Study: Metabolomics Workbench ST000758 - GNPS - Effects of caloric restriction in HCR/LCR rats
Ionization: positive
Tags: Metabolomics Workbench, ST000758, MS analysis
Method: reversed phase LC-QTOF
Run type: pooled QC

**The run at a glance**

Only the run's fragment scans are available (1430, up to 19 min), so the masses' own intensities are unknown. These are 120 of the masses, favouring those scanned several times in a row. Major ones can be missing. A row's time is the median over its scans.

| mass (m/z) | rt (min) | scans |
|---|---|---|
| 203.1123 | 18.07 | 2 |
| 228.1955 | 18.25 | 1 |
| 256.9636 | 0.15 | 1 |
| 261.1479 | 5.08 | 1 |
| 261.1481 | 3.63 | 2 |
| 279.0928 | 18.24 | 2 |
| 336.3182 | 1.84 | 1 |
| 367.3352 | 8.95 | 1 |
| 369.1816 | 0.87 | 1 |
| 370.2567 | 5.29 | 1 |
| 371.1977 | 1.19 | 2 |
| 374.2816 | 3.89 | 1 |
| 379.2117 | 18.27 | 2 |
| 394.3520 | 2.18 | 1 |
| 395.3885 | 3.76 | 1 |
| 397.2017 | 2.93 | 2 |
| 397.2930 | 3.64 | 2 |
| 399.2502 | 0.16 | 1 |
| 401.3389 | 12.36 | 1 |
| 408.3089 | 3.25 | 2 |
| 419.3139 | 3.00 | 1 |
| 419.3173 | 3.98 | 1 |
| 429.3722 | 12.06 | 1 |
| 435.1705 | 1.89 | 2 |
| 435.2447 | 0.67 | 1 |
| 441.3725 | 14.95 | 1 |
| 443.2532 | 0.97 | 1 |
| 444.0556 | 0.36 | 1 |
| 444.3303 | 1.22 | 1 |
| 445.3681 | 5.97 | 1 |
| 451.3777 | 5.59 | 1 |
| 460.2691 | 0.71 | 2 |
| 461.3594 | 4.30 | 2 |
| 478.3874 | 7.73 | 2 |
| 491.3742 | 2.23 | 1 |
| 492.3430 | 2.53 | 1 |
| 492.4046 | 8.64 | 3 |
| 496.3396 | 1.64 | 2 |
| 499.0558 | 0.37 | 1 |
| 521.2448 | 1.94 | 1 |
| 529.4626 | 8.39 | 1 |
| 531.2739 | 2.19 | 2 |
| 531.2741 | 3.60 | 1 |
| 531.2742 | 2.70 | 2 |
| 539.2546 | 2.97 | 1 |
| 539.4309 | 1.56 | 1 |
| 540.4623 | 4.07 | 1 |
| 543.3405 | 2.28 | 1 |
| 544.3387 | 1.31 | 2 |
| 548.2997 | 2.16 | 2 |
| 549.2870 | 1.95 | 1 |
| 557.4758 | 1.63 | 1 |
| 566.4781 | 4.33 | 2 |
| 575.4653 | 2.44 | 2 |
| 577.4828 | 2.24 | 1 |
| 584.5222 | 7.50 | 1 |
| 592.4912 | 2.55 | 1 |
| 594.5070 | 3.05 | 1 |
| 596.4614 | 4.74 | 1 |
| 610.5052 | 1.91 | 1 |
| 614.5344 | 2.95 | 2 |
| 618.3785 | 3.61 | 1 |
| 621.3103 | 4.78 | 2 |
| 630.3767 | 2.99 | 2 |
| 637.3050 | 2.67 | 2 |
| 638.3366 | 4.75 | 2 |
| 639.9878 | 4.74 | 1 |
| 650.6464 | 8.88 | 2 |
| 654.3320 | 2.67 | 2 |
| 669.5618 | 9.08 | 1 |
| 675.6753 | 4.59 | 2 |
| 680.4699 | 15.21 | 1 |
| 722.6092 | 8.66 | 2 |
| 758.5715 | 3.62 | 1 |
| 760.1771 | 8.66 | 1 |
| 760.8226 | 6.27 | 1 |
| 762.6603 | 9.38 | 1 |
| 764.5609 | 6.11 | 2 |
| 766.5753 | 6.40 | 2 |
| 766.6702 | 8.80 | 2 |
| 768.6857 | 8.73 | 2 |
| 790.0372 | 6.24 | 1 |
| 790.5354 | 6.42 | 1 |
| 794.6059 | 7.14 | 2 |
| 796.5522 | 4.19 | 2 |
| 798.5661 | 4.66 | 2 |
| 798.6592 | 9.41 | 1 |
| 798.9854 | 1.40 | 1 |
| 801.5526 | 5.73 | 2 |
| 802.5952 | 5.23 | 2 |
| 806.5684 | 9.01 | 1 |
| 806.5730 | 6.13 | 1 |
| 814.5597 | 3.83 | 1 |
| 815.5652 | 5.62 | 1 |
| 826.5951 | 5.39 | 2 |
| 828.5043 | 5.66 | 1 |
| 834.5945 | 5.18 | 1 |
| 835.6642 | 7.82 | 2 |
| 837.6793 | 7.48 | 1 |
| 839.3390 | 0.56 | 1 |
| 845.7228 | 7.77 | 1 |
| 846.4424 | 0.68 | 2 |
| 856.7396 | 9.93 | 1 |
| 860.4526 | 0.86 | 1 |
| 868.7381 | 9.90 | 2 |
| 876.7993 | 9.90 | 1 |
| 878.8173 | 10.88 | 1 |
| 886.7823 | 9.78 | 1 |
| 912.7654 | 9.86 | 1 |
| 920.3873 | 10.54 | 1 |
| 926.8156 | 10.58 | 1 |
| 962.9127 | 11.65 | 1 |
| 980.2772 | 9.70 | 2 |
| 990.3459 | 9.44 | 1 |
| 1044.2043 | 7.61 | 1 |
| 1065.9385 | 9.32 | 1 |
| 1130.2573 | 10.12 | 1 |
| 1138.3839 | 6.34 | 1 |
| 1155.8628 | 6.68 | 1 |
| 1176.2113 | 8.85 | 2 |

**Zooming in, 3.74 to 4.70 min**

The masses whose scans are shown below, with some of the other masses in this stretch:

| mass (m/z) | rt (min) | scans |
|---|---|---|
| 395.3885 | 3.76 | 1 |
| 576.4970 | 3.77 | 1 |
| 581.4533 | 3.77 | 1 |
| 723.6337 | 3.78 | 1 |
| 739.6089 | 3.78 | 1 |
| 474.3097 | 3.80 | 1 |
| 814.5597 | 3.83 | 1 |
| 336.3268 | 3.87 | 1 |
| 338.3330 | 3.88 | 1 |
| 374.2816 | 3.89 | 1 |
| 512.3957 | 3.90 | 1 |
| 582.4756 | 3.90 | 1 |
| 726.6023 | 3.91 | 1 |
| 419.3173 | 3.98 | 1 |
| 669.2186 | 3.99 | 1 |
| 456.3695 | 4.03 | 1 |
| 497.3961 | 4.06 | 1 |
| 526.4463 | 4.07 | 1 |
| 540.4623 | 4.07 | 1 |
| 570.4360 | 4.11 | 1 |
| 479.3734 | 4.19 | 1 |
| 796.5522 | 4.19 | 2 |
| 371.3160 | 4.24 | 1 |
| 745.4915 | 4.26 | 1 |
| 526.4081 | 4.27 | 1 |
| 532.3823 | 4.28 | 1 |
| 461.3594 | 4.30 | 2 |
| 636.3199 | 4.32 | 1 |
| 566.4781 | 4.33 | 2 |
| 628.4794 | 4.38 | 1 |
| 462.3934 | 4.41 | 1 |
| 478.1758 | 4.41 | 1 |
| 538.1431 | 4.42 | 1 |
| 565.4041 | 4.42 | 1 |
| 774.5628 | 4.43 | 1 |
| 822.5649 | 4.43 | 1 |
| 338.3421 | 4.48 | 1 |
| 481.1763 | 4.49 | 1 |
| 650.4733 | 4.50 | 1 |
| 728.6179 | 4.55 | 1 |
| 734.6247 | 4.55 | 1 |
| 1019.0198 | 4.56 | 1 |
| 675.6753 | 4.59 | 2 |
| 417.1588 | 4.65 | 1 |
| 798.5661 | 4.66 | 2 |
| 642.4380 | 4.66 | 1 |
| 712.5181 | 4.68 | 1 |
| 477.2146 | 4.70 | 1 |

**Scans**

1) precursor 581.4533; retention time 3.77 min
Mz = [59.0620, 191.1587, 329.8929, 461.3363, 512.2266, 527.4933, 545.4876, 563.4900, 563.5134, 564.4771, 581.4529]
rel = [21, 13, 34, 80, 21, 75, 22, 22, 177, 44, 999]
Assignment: Composition C36H62NaO4+; not identified further. This ion alone may not settle the call.

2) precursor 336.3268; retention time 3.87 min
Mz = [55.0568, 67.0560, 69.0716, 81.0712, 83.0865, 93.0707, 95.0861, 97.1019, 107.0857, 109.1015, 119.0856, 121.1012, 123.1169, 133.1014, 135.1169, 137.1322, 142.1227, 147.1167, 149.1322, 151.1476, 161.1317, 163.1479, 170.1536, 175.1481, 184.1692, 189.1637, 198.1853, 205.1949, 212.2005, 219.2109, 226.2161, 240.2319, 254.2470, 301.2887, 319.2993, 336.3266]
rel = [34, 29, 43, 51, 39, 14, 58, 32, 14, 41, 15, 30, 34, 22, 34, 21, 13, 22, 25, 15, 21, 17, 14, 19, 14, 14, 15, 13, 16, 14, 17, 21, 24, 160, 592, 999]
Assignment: Composition C22H42NO+; not identified further. (p = 0.99).
Annotated peaks: 336.3266: C22H42NO+ precursor | 319.2993: C22H39O+ loss of NH3 | 301.2887: C22H37+ loss of H2O + NH3 | 254.2470: C16H32NO+ loss of C6H10 | 149.1322: C11H17+ | 135.1169: C10H15+ | 123.1169: C9H15+ | 121.1012: C9H13+ | 109.1015: C8H13+ | 97.1019: C7H13+ | 95.0861: C7H11+ | 83.0865: C6H11+

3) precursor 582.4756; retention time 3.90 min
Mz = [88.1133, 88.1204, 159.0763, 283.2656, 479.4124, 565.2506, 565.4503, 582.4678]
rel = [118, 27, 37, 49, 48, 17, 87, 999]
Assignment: Neutral losses: NH3 to 565.4503. Fragments with one fitting formula: 159.0763 C6H11N2O3+.

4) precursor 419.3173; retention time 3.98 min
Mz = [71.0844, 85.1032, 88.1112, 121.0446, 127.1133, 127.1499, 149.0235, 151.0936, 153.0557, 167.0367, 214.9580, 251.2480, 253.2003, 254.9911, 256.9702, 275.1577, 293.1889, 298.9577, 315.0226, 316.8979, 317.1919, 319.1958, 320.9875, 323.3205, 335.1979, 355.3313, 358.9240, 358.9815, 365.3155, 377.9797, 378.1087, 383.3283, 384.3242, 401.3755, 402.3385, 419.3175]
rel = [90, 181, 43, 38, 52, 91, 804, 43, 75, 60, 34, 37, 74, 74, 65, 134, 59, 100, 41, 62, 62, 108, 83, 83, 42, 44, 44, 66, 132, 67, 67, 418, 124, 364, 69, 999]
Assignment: Ion formula probably C26H43O4+.

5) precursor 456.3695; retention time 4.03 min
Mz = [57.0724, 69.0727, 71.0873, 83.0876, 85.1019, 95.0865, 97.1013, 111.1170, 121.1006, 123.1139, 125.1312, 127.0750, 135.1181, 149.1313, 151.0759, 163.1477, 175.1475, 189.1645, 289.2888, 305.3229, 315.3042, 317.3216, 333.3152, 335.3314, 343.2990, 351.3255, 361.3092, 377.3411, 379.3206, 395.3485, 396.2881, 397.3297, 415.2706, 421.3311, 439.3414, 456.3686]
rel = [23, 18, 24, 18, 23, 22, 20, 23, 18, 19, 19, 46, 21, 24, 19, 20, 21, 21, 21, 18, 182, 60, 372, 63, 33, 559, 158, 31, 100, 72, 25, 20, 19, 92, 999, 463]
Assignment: Ion C26H50NO5+, likely [M+NH4]+ of C26H46O5; structure open. (p = 0.99).
Candidates for C26H46O5 [M+NH4]+, with the chance of each: CCCCCCCCCCCCCCCCCC=C1CC(CO)(COC(C)=O)OC1=O (0.46) | something else (0.54)
Annotated peaks: 456.3686: C26H50NO5+ precursor | 439.3414: C26H47O5+ loss of NH3 | 421.3311: C26H45O4+ loss of H2O + NH3 | 379.3206: C24H43O3+ loss of C2H7NO2 | 361.3092: C24H41O2+ | 351.3255: C23H43O2+ | 335.3314: C23H43O+ | 333.3152: C23H41O+ | 317.3216: C23H41+ | 315.3042: C23H39+ | 127.0750: C7H11O2+

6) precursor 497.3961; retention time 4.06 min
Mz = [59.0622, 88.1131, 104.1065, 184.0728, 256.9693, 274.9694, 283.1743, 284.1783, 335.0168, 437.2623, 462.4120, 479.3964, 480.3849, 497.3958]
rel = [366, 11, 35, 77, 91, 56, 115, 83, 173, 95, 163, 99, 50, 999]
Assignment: Ion formula probably C28H53N2O5+. This ion alone may not settle the call.

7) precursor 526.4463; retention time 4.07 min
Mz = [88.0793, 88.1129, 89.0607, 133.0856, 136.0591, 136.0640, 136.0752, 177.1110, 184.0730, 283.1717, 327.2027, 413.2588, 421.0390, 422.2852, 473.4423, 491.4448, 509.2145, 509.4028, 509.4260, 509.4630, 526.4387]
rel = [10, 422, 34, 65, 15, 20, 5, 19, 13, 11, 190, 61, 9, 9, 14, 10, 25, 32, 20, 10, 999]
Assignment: Candidate ion formulas, none certain: C31H60NO5+, score 0.61. Fragments with one fitting formula: 89.0607 C4H9O2+, 88.1129 C5H14N+.

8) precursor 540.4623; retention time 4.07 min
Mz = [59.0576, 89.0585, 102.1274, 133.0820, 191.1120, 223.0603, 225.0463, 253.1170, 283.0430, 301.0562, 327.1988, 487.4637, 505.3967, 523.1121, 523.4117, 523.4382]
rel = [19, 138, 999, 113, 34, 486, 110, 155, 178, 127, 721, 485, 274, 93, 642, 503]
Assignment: Neutral losses: NH3 to 523.4382. Fragments with one fitting formula: 102.1274 C6H16N+.

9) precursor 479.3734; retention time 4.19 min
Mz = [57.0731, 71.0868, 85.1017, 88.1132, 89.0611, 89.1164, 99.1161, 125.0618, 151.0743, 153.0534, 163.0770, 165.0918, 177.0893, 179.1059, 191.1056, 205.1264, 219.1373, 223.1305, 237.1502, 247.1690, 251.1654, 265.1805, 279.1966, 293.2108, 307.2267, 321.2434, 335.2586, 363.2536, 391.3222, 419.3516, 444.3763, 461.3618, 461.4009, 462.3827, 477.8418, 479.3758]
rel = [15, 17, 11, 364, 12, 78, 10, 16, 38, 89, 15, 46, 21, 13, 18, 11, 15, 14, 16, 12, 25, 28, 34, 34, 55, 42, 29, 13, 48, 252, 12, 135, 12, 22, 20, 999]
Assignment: Neutral losses: H2O to 461.3618, C2H4O2 to 419.3516. Fragments with one fitting formula: 88.1132 C5H14N+.

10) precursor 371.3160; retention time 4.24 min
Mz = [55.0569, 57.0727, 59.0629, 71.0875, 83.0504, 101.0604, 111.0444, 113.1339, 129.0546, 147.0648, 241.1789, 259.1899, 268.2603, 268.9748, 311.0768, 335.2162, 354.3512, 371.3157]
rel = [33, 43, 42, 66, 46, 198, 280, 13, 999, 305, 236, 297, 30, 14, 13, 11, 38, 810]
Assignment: [M+H]+, C22H42O4, CCCCC(CC)COC(=O)CCCCC(=O)OCC(CC)CCCC, Di(2-ethylhexyl) adipate [level 2].
Annotated peaks: 371.3157: C22H43O4+ precursor | 259.1899: C14H27O4+ | 241.1789: C14H25O3+ | 147.0648: C6H11O4+ | 129.0546: C6H9O3+ | 111.0444: C6H7O2+ | 101.0604: C5H9O2+

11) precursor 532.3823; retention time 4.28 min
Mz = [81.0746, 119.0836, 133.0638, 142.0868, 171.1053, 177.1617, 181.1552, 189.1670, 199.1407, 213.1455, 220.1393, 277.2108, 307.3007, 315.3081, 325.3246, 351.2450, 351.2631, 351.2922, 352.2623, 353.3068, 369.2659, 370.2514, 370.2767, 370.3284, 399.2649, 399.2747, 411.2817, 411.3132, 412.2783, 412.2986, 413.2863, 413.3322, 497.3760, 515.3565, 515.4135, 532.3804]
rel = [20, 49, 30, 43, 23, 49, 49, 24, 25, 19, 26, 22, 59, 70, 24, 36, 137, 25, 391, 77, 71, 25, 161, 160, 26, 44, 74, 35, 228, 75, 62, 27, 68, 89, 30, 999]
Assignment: Neutral losses: NH3 to 515.3565, C6H10O5 to 370.3284. Fragments with one fitting formula: 142.0868 C7H12NO2+.

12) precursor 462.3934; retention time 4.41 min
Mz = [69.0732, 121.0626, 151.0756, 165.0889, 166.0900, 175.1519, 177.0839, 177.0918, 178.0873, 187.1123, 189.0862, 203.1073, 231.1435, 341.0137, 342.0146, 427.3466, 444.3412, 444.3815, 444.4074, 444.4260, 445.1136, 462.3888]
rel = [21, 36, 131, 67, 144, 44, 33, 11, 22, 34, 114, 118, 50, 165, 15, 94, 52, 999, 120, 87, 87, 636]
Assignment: Candidate ion formulas, none certain: C29H52NO3+, score 0.93. Top candidate: [M+H]+ of C29H51NO3. Under C29H52NO3+: fragment formulas: 444.3815 C29H50NO2+, 203.1073 C13H15O2+, 151.0756 C9H11O2+.

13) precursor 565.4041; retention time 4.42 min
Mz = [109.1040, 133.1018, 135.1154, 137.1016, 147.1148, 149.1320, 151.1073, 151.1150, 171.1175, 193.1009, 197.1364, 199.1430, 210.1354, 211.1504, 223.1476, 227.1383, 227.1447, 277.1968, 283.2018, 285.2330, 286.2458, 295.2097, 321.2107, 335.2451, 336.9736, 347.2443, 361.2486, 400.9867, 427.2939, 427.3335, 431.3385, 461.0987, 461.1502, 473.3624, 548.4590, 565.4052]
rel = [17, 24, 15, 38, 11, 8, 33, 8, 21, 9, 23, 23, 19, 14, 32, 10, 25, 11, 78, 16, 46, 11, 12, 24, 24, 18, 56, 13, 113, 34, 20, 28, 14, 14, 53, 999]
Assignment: Fragments with one fitting formula: 171.1175 C13H15+, 151.1073 C5H15N2O3+, 149.1320 C11H17+, 133.1018 C10H13+.

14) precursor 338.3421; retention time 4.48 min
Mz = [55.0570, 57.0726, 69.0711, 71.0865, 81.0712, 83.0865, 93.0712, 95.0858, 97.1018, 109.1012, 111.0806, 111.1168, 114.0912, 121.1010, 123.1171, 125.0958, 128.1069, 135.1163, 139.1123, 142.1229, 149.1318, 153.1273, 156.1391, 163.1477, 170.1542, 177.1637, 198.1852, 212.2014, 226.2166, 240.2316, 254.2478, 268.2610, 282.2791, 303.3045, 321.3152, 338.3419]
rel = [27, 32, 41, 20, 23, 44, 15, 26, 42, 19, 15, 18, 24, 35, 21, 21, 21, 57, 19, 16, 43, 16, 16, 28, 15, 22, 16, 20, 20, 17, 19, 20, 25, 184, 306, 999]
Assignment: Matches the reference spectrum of FA 22:1 amide: C22H43NO, ion [M+H]+.
Annotated peaks: 338.3419: C22H44NO+ precursor | 321.3152: C22H41O+ loss of NH3 | 303.3045: C22H39+ loss of H2O + NH3 | 254.2478: C16H32NO+ loss of C6H12 | 240.2316: C15H30NO+ loss of C7H14 | 226.2166: C14H28NO+ | 212.2014: C13H26NO+ | 198.1852: C12H24NO+ | 177.1637: C13H21+ | 170.1542: C10H20NO+ | 163.1477: C12H19+ | 156.1391: C9H18NO+ | 149.1318: C11H17+ | 142.1229: C8H16NO+ | 139.1123: C9H15O+ | 135.1163: C10H15+ | 128.1069: C7H14NO+ | 125.0958: C8H13O+ | 123.1171: C9H15+ | 121.1010: C9H13+ | 114.0912: C6H12NO+ | 111.1168: C8H15+ | 111.0806: C7H11O+ | 109.1012: C8H13+ | 97.1018: C7H13+ | 95.0858: C7H11+ | 83.0865: C6H11+ | 71.0865: C5H11+

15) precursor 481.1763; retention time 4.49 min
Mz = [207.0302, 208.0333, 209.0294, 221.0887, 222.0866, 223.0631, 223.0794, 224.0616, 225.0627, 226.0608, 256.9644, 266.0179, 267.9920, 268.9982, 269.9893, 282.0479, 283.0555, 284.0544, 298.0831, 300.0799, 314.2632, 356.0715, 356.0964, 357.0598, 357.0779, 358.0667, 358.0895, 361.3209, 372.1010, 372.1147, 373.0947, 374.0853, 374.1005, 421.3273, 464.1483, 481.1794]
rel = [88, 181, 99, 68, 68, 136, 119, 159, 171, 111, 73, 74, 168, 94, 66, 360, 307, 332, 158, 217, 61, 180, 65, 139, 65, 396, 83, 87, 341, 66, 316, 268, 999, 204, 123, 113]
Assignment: Unknown.

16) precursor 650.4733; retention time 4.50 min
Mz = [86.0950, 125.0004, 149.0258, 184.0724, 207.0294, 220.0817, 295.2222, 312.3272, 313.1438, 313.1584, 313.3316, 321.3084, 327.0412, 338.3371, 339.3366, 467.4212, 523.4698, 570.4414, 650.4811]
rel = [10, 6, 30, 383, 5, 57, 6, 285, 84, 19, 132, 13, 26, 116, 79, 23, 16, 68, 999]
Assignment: Level 3: PC 26:0 | C34H68NO8P | [M+H]+.
Annotated peaks: 650.4811: C34H69NO8P+ precursor | 523.4698: C33H63O4+ | 312.3272: C20H42NO+ | 184.0724: C5H15NO4P+

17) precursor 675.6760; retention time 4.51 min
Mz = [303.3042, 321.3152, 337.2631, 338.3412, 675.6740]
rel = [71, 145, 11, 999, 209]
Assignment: Composition C44H87N2O2+; not identified further. (p = 0.98). Likely class: Fatty Acyls.
Annotated peaks: 675.6740: C44H87N2O2+ precursor | 338.3412: C22H44NO+ | 321.3152: C22H41O+ | 303.3042: C22H39+

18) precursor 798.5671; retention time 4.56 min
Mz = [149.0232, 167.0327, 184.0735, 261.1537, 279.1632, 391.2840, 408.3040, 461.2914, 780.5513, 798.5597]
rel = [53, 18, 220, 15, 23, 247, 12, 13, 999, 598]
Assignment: Ion C44H81NO9P+, likely [M+H]+ of C44H80NO9P; structure open. (p = 0.91). Likely class: Glycerophospholipids.
Annotated peaks: 798.5597: C44H81NO9P+ precursor | 780.5513: C44H79NO8P+ loss of H2O | 391.2840: C24H39O4+ | 184.0735: C5H15NO4P+ | 149.0232: C8H5O3+

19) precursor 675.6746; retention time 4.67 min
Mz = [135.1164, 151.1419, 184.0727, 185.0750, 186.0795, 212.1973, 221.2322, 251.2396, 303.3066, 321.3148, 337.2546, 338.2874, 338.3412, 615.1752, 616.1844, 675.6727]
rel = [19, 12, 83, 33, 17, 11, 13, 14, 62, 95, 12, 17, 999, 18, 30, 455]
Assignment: Composition C44H87N2O2+; not identified further. (p = 0.98).
Annotated peaks: 675.6727: C44H87N2O2+ precursor | 338.3412: C22H44NO+ | 321.3148: C22H41O+ | 303.3066: C22H39+

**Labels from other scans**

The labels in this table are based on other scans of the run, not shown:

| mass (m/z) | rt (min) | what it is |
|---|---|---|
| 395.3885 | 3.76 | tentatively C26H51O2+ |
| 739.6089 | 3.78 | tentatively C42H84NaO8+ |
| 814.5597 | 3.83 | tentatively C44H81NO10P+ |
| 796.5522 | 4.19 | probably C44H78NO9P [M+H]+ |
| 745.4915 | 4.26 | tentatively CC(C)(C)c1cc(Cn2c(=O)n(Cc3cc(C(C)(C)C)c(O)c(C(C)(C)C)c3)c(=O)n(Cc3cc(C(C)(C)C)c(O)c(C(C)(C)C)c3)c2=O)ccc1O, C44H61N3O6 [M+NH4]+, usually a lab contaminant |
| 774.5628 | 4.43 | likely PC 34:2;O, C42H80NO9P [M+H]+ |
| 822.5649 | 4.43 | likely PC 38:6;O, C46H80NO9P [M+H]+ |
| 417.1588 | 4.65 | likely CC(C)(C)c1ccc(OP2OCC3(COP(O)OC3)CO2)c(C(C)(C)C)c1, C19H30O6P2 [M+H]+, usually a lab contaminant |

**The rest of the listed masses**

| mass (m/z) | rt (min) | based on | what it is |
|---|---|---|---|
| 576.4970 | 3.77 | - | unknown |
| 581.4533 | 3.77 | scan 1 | probably C36H62NaO4+ |
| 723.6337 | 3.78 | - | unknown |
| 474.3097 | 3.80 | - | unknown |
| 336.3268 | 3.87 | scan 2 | C22H42NO+ |
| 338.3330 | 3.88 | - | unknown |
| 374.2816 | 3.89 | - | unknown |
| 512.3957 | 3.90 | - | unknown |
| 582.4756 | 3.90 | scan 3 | unknown |
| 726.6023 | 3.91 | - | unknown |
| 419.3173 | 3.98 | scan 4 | tentatively C26H43O4+ |
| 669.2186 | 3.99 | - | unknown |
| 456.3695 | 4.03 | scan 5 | probably C26H46O5 [M+NH4]+ |
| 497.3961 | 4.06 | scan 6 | tentatively C28H53N2O5+ |
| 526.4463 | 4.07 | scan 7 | unknown |
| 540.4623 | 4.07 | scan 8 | unknown |
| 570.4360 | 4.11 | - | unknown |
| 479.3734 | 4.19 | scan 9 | unknown |
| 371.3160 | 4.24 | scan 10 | putatively Di(2-ethylhexyl) adipate, C22H42O4 [M+H]+, usually a lab contaminant |
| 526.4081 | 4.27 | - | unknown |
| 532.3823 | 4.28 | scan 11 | unknown |
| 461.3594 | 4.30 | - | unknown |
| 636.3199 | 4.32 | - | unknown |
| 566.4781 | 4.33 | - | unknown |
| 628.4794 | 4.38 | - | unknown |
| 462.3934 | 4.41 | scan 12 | unknown |
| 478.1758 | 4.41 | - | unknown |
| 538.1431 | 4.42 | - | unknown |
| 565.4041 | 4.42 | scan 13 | unknown |
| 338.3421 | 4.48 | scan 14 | putatively FA 22:1 amide, C22H43NO [M+H]+, usually a lab contaminant |
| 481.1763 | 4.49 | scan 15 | unknown |
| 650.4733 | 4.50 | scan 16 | PC 26:0, C34H68NO8P [M+H]+ |
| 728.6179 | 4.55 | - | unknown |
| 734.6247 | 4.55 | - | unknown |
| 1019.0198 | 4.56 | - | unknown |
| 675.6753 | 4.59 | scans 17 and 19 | C44H87N2O2+ |
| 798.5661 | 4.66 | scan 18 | probably C44H80NO9P [M+H]+ |
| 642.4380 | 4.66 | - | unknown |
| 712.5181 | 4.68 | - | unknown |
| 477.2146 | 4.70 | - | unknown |